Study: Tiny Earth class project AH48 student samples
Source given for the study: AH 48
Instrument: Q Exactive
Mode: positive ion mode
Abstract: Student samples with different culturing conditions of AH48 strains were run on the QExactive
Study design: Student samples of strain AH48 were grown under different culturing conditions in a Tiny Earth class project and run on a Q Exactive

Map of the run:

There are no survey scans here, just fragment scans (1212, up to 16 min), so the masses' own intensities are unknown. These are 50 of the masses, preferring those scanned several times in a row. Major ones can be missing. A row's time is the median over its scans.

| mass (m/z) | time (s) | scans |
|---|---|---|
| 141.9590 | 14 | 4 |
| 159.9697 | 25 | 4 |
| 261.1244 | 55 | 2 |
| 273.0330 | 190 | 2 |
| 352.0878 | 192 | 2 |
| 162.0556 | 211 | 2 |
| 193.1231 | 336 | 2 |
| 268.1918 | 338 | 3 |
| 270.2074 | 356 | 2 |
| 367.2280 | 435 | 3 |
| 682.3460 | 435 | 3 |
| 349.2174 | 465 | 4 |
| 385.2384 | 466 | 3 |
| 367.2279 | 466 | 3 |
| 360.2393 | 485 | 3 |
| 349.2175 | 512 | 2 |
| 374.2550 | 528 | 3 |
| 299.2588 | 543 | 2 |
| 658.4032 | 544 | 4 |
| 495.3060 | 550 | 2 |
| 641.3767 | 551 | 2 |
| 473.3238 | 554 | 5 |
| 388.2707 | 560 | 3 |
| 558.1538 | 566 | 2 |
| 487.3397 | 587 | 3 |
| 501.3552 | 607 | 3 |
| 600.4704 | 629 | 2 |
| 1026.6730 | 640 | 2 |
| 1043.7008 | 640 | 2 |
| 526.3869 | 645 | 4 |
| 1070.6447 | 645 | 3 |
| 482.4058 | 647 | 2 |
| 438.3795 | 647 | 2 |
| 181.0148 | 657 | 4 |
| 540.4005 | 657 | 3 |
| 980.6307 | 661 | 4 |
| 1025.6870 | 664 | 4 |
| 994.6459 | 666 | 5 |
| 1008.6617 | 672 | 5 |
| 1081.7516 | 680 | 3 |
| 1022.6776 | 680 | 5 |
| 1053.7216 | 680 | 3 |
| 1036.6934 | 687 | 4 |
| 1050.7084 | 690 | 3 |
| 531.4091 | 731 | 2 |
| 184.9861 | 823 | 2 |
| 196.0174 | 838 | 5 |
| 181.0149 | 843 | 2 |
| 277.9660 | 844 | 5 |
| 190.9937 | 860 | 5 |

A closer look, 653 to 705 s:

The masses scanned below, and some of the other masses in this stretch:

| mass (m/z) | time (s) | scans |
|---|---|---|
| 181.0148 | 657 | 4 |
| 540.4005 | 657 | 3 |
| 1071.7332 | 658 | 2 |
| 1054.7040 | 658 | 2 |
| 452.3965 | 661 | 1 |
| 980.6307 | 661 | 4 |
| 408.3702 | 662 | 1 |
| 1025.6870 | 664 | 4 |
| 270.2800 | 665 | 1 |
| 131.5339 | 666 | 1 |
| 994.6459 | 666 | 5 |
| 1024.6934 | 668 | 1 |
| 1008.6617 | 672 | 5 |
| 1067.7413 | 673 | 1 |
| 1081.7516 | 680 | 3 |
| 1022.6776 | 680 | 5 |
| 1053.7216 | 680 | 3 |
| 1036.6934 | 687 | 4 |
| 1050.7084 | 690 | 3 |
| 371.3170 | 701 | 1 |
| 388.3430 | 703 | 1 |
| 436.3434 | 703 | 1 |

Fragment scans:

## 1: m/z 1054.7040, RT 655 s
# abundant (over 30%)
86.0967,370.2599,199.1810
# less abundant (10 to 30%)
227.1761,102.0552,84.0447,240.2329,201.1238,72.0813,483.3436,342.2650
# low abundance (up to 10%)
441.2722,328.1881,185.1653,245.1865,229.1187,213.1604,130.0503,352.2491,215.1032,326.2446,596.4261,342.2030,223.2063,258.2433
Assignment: Tentatively CCC(C)CCCCCCCCC(O)CC(=O)NC(CCC(=O)O)C(=O)NC(CC(C)C)C(=O)NC(CC(C)C)C(=O)NC(C(=O)NC(CC(=O)O)C(=O)NC(CC(C)C)C(=O)NC(CC(C)C)C(=O)O)C(C)C or a related isomer (C53H95N7O14, [M+H]+). Confidence 0.52. Likely class: Carboxylic acids and derivatives.
Chance of each structure for C53H95N7O14 [M+H]+:
0.19 CCC(C)CCCCCCCCC(O)CC(=O)NC(CCC(=O)O)C(=O)NC(CC(C)C)C(=O)NC(CC(C)C)C(=O)NC(C(=O)NC(CC(=O)O)C(=O)NC(CC(C)C)C(=O)NC(CC(C)C)C(=O)O)C(C)C
0.12 CC(C)CCCCCCCCCC(O)CC(=O)NC(CCC(=O)O)C(=O)NC(CC(C)C)C(=O)NC(CC(C)C)C(=O)NC(C(=O)NC(CC(=O)O)C(=O)NC(CC(C)C)C(=O)NC(CC(C)C)C(=O)O)C(C)C
0.05 Gageostatin B, CCC(C)CC(C)CCCCCC(O)CC(=O)NC(CCC(=O)O)C(=O)NC(CC(C)C)C(=O)NC(CC(C)C)C(=O)NC(C(=O)NC(CC(=O)O)C(=O)NC(CC(C)C)C(=O)NC(CC(C)C)C(=O)O)C(C)C
0.64 not listed
Peak assignments:
72.0813 C4H10N+
84.0447 C4H6NO+
86.0967 C5H12N+
102.0552 C4H8NO2+
185.1653 C10H21N2O+
199.1810 C11H23N2O+
201.1238 C9H17N2O3+
227.1761 C12H23N2O2+
229.1187 C10H17N2O4+
240.2329 C15H30NO+
245.1865 C12H25N2O3+
342.2650 C19H36NO4+
370.2599 C20H36NO5+
483.3436 C26H47N2O6+

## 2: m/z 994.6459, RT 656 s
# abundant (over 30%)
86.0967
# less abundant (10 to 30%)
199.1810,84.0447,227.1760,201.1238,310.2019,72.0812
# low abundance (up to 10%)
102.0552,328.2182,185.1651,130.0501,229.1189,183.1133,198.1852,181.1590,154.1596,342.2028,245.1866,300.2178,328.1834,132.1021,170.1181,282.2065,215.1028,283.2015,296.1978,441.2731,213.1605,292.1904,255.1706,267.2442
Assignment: Likely formula C50H87N7O13 ([M+H]+, ion C50H88N7O13+). Confidence 0.96. Likely class: Peptidomimetics.
Chance of each structure for C50H87N7O13 [M+H]+:
0.23 CCCCCCCCCC1CC(=O)NC(CCC(=O)O)C(=O)NC(CC(C)C)C(=O)NC(CC(C)C)C(=O)NC(C(C)C)C(=O)NC(CC(=O)O)C(=O)NC(CC(C)C)C(=O)NC(CC(C)C)C(=O)O1
0.20 Lipopeptide NO, CC(C)CCCCCCC1CC(=O)NC(CCC(=O)O)C(=O)NC(CC(C)C)C(=O)NC(CC(C)C)C(=O)NC(C(C)C)C(=O)NC(CC(=O)O)C(=O)NC(CC(C)C)C(=O)NC(CC(C)C)C(=O)O1
0.57 not listed
Peak assignments:
72.0812 C4H10N+
84.0447 C4H6NO+
86.0967 C5H12N+
102.0552 C4H8NO2+
130.0501 C5H8NO3+
154.1596 C10H20N+
181.1590 C12H21O+
183.1133 C9H15N2O2+
185.1651 C10H21N2O+
198.1852 C12H24NO+
199.1810 C11H23N2O+
201.1238 C9H17N2O3+
227.1760 C12H23N2O2+
229.1189 C10H17N2O4+
310.2019 C17H28NO4+

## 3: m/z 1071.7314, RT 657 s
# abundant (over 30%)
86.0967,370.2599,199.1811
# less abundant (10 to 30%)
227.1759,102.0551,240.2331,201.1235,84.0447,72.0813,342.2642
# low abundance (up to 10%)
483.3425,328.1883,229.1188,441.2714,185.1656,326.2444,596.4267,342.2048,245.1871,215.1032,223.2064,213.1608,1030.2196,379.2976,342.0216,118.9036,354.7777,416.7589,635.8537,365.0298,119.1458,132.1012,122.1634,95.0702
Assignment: Comes out with scan 1, and together they fit one molecule, C53H95N7O14, as [M+H]+ there and [M+NH4]+ here. Tentatively CCC(C)CCCCCCCCC(O)CC(=O)NC(CCC(=O)O)C(=O)NC(CC(C)C)C(=O)NC(CC(C)C)C(=O)NC(C(=O)NC(CC(=O)O)C(=O)NC(CC(C)C)C(=O)NC(CC(C)C)C(=O)O)C(C)C or a related isomer (C53H95N7O14, [M+NH4]+). Confidence 0.52. Likely class: Carboxylic acids and derivatives.
Chance of each structure for C53H95N7O14 [M+NH4]+:
0.27 CCC(C)CCCCCCCCC(O)CC(=O)NC(CCC(=O)O)C(=O)NC(CC(C)C)C(=O)NC(CC(C)C)C(=O)NC(C(=O)NC(CC(=O)O)C(=O)NC(CC(C)C)C(=O)NC(CC(C)C)C(=O)O)C(C)C
0.19 CC(C)CCCCCCCCCC(O)CC(=O)NC(CCC(=O)O)C(=O)NC(CC(C)C)C(=O)NC(CC(C)C)C(=O)NC(C(=O)NC(CC(=O)O)C(=O)NC(CC(C)C)C(=O)NC(CC(C)C)C(=O)O)C(C)C
0.10 Gageostatin B, CCC(C)CC(C)CCCCCC(O)CC(=O)NC(CCC(=O)O)C(=O)NC(CC(C)C)C(=O)NC(CC(C)C)C(=O)NC(C(=O)NC(CC(=O)O)C(=O)NC(CC(C)C)C(=O)NC(CC(C)C)C(=O)O)C(C)C
0.03 CCCCCCCCCCCCC(O)CC(=O)NC(CCC(=O)O)C(=O)NC(CC(C)C)C(=O)NC(CC(C)C)C(=O)NC(C(=O)NC(CC(=O)O)C(=O)NC(CC(C)C)C(=O)NC(CC(C)C)C(=O)O)C(C)C (in silico)
0.41 not listed
Peak assignments:
72.0813 C4H10N+
84.0447 C4H6NO+
86.0967 C5H12N+
102.0551 C4H8NO2+
185.1656 C10H21N2O+
199.1811 C11H23N2O+
201.1235 C9H17N2O3+
227.1759 C12H23N2O2+
229.1188 C10H17N2O4+
240.2331 C15H30NO+
326.2444 C17H32N3O3+
342.2642 C19H36NO4+
370.2599 C20H36NO5+
483.3425 C22H43N8O4+

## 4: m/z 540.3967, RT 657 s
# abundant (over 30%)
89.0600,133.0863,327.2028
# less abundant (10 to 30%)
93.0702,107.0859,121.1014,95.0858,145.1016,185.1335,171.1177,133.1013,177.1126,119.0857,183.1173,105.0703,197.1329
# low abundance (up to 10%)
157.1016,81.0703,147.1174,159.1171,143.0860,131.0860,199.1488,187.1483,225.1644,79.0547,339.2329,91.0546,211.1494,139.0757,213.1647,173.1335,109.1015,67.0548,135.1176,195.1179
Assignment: Formula: undetermined. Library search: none.

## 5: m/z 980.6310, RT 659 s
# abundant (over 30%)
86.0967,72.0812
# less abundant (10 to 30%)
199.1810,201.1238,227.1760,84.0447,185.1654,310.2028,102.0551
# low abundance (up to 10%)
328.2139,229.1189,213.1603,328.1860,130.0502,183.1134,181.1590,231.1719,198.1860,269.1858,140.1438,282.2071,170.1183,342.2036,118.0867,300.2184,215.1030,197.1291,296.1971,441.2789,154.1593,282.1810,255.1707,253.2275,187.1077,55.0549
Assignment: Tentatively CC(C)CCCCCCC1CC(=O)NC(CCC(=O)O)C(=O)NC(CC(C)C)C(=O)NC(CC(C)C)C(=O)NC(C(C)C)C(=O)NC(CC(=O)O)C(=O)NC(CC(C)C)C(=O)NC(C(C)C)C(=O)O1 or a related isomer (C49H85N7O13, [M+H]+). Confidence 0.53. Likely class: Peptidomimetics.
Chance of each structure for C49H85N7O13 [M+H]+:
0.24 CC(C)CCCCCCC1CC(=O)NC(CCC(=O)O)C(=O)NC(CC(C)C)C(=O)NC(CC(C)C)C(=O)NC(C(C)C)C(=O)NC(CC(=O)O)C(=O)NC(CC(C)C)C(=O)NC(C(C)C)C(=O)O1
0.03 CCCCCCCCCC1CC(=O)NC(CCC(=O)O)C(=O)NC(CC(C)C)C(=O)NC(CC(C)C)C(=O)NC(C(C)C)C(=O)NC(CC(=O)O)C(=O)NC(CC(C)C)C(=O)NC(C(C)C)C(=O)O1 (in silico)
0.73 not listed
Peak assignments:
72.0812 C4H10N+
84.0447 C4H6NO+
86.0967 C5H12N+
102.0551 C4H8NO2+
130.0502 C5H8NO3+
181.1590 C12H21O+
183.1134 C9H15N2O2+
185.1654 C10H21N2O+
198.1860 C12H24NO+
199.1810 C11H23N2O+
201.1238 C9H17N2O3+
213.1603 C11H21N2O2+
227.1760 C12H23N2O2+
229.1189 C10H17N2O4+
231.1719 C11H23N2O3+

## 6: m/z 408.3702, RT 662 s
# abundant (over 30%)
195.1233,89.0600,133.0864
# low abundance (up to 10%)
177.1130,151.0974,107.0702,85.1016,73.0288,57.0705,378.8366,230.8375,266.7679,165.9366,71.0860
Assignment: Tentatively 2-[2-[2-(2-tetradecoxyethoxy)ethoxy]ethoxy]ethanol, CCCCCCCCCCCCCCOCCOCCOCCOCCO or a related isomer (C22H46O5, [M+NH4]+). Confidence 0.64. Likely class: Organooxygen compounds.
Peak assignments:
107.0702 C4H11O3+
151.0974 C6H15O4+
195.1233 C8H19O5+

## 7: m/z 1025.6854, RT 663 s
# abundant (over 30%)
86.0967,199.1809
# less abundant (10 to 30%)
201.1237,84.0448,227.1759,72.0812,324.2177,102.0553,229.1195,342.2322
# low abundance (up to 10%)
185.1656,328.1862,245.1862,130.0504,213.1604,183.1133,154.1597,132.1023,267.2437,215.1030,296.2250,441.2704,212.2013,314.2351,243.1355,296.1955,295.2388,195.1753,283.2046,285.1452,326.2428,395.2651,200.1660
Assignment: Likely formula C51H89N7O13 ([M+NH4]+, ion C51H93N8O13+). Confidence 0.96. Likely class: Peptidomimetics.
Chance of each structure for C51H89N7O13 [M+NH4]+:
0.29 Surfactin A, CC(C)CCCCCCCC1CC(=O)NC(CCC(=O)O)C(=O)NC(CC(C)C)C(=O)NC(CC(C)C)C(=O)NC(C(C)C)C(=O)NC(CC(=O)O)C(=O)NC(CC(C)C)C(=O)NC(CC(C)C)C(=O)O1
0.17 CCC(C)CCCCCCC1CC(=O)NC(CCC(=O)O)C(=O)NC(CC(C)C)C(=O)NC(CC(C)C)C(=O)NC(C(C)C)C(=O)NC(CC(=O)O)C(=O)NC(CC(C)C)C(=O)NC(C(C)CC)C(=O)O1
0.13 CCC(C)C1NC(=O)C(CC(C)C)NC(=O)C(CC(=O)O)NC(=O)C(C(C)C)NC(=O)C(CC(C)C)NC(=O)C(CC(C)C)NC(=O)C(CCC(=O)O)NC(=O)CC(CCCCCCCC(C)C)OC1=O
0.08 CCC(C)CCCCCCC1CC(=O)NC(CCC(=O)O)C(=O)NC(CC(C)C)C(=O)NC(CC(C)C)C(=O)NC(C(C)C)C(=O)NC(CC(=O)O)C(=O)NC(CC(C)C)C(=O)NC(CC(C)C)C(=O)O1
0.33 not listed
Peak assignments:
72.0812 C4H10N+
84.0448 C4H6NO+
86.0967 C5H12N+
102.0553 C4H8NO2+
130.0504 C5H8NO3+
132.1023 C6H14NO2+
154.1597 C10H20N+
183.1133 C9H15N2O2+
185.1656 C10H21N2O+
199.1809 C11H23N2O+
201.1237 C9H17N2O3+
213.1604 C11H21N2O2+
227.1759 C12H23N2O2+
245.1862 C12H25N2O3+
324.2177 C18H30NO4+
342.2322 C21H30N2O2+•

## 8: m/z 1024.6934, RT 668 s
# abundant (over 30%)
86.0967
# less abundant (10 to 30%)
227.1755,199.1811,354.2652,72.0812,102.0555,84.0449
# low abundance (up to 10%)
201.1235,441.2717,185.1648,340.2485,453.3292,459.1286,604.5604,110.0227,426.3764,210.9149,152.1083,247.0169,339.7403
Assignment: Tentatively CCCCCCCCCCCCCC(=O)NC(CCC(=O)O)C(=O)NC(CC(C)C)C(=O)NC(CC(C)C)C(=O)NC(C(=O)NC(CC(=O)O)C(=O)NC(CC(C)C)C(=O)NC(CC(C)C)C(=O)O)C(C)C or a related isomer (C52H93N7O13, [M+H]+). Confidence 0.50. Likely class: Carboxylic acids and derivatives.
Chance of each structure for C52H93N7O13 [M+H]+:
0.21 CCCCCCCCCCCCCC(=O)NC(CCC(=O)O)C(=O)NC(CC(C)C)C(=O)NC(CC(C)C)C(=O)NC(C(=O)NC(CC(=O)O)C(=O)NC(CC(C)C)C(=O)NC(CC(C)C)C(=O)O)C(C)C
0.79 not listed
Peak assignments:
72.0812 C4H10N+
84.0449 C4H6NO+
86.0967 C5H12N+
102.0555 C4H8NO2+
152.1083 C9H14NO+
185.1648 C10H21N2O+
199.1811 C11H23N2O+
201.1235 C9H17N2O3+
227.1755 C12H23N2O2+
340.2485 C19H34NO4+

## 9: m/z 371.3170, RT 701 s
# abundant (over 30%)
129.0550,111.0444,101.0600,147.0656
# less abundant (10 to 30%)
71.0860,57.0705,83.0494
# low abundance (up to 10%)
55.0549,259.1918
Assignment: Di(2-ethylhexyl) adipate, C22H42O4, [M+H]+, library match (level 2). SMILES CCCCC(CC)COC(=O)CCCCC(=O)OCC(CC)CCCC. (Lipids and lipid-like molecules > Fatty Acyls).
Peak assignments:
55.0549 C4H7+
57.0705 C4H9+ from *CCCC
71.0860 C5H11+
83.0494 C5H7O+
101.0600 C5H9O2+
111.0444 C6H7O2+
129.0550 C6H9O3+
147.0656 C6H11O4+
259.1918 C14H27O4+ from *OC(=O)CCCCC(=O)OCC(CC)CCCC

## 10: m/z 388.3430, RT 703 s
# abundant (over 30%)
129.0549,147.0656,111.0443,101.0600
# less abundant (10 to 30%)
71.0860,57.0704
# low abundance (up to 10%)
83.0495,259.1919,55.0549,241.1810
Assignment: Comes out with scan 9, and together they fit one molecule, C22H42O4, as [M+H]+ there and [M+NH4]+ here. [M+NH4]+ of C22H42O4: Di(2-ethylhexyl) adipate, CCCCC(CC)COC(=O)CCCCC(=O)OCC(CC)CCCC. Confidence 0.93. Likely class: Fatty Acyls.
Chance of each structure for C22H42O4 [M+NH4]+:
0.93 Di(2-ethylhexyl) adipate, CCCCC(CC)COC(=O)CCCCC(=O)OCC(CC)CCCC
0.07 not listed
Peak assignments:
57.0704 C4H9+ from *CCCC
71.0860 C5H11+
83.0495 C5H7O+
101.0600 C5H9O2+
111.0443 C6H7O2+
129.0549 C6H9O3+
147.0656 C6H11O4+
259.1919 C14H27O4+ from *OC(=O)CCCCC(=O)OCC(CC)CCCC

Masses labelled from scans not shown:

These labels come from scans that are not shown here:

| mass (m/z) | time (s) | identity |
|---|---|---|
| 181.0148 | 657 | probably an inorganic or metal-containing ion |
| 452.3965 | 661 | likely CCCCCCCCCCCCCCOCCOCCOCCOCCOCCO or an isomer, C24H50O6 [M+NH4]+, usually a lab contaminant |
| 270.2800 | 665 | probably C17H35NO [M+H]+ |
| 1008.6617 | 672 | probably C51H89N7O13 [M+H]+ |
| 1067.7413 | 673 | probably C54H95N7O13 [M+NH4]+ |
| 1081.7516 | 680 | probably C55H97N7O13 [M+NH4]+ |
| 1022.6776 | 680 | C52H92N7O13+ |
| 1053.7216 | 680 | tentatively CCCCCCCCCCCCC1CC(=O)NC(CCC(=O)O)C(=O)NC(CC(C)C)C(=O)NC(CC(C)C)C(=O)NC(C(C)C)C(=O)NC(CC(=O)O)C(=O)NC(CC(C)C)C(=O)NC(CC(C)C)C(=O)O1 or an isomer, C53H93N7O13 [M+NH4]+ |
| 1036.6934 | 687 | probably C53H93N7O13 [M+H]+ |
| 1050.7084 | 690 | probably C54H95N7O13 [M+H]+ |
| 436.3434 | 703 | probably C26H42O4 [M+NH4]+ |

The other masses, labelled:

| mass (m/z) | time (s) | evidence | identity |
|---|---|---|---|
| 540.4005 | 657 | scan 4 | unlabelled |
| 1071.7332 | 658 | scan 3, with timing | probably [M+NH4]+ of the molecule that gives 1054.7040 (C53H95N7O14) |
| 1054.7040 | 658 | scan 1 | tentatively CCC(C)CCCCCCCCC(O)CC(=O)NC(CCC(=O)O)C(=O)NC(CC(C)C)C(=O)NC(CC(C)C)C(=O)NC(C(=O)NC(CC(=O)O)C(=O)NC(CC(C)C)C(=O)NC(CC(C)C)C(=O)O)C(C)C or an isomer, C53H95N7O14 [M+H]+ |
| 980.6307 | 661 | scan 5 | tentatively CC(C)CCCCCCC1CC(=O)NC(CCC(=O)O)C(=O)NC(CC(C)C)C(=O)NC(CC(C)C)C(=O)NC(C(C)C)C(=O)NC(CC(=O)O)C(=O)NC(CC(C)C)C(=O)NC(C(C)C)C(=O)O1 or an isomer, C49H85N7O13 [M+H]+ |
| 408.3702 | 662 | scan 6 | tentatively 2-[2-[2-(2-tetradecoxyethoxy)ethoxy]ethoxy]ethanol or an isomer, C22H46O5 [M+NH4]+, usually a lab contaminant |
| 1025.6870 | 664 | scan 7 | probably C51H89N7O13 [M+NH4]+ |
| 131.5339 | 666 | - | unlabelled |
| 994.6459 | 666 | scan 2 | probably C50H87N7O13 [M+H]+ |
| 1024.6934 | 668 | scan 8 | tentatively CCCCCCCCCCCCCC(=O)NC(CCC(=O)O)C(=O)NC(CC(C)C)C(=O)NC(CC(C)C)C(=O)NC(C(=O)NC(CC(=O)O)C(=O)NC(CC(C)C)C(=O)NC(CC(C)C)C(=O)O)C(C)C or an isomer, C52H93N7O13 [M+H]+ |
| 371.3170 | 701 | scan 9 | putatively Di(2-ethylhexyl) adipate, C22H42O4 [M+H]+, usually a lab contaminant |
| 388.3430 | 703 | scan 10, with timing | probably [M+NH4]+ of the molecule that gives 371.3170 (putatively Di(2-ethylhexyl) adipate), usually a lab contaminant |

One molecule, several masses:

- At 658 s, 2 masses probably come from one molecule, tentatively CCC(C)CCCCCCCCC(O)CC(=O)NC(CCC(=O)O)C(=O)NC(CC(C)C)C(=O)NC(CC(C)C)C(=O)NC(C(=O)NC(CC(=O)O)C(=O)NC(CC(C)C)C(=O)NC(CC(C)C)C(=O)O)C(C)C or an isomer (C53H95N7O14): 1054.7040 [M+H]+ and 1071.7332 [M+NH4]+.
- At 701 s, 2 masses probably come from one molecule, putatively Di(2-ethylhexyl) adipate (C22H42O4), usually a lab contaminant: 371.3170 [M+H]+ and 388.3430 [M+NH4]+.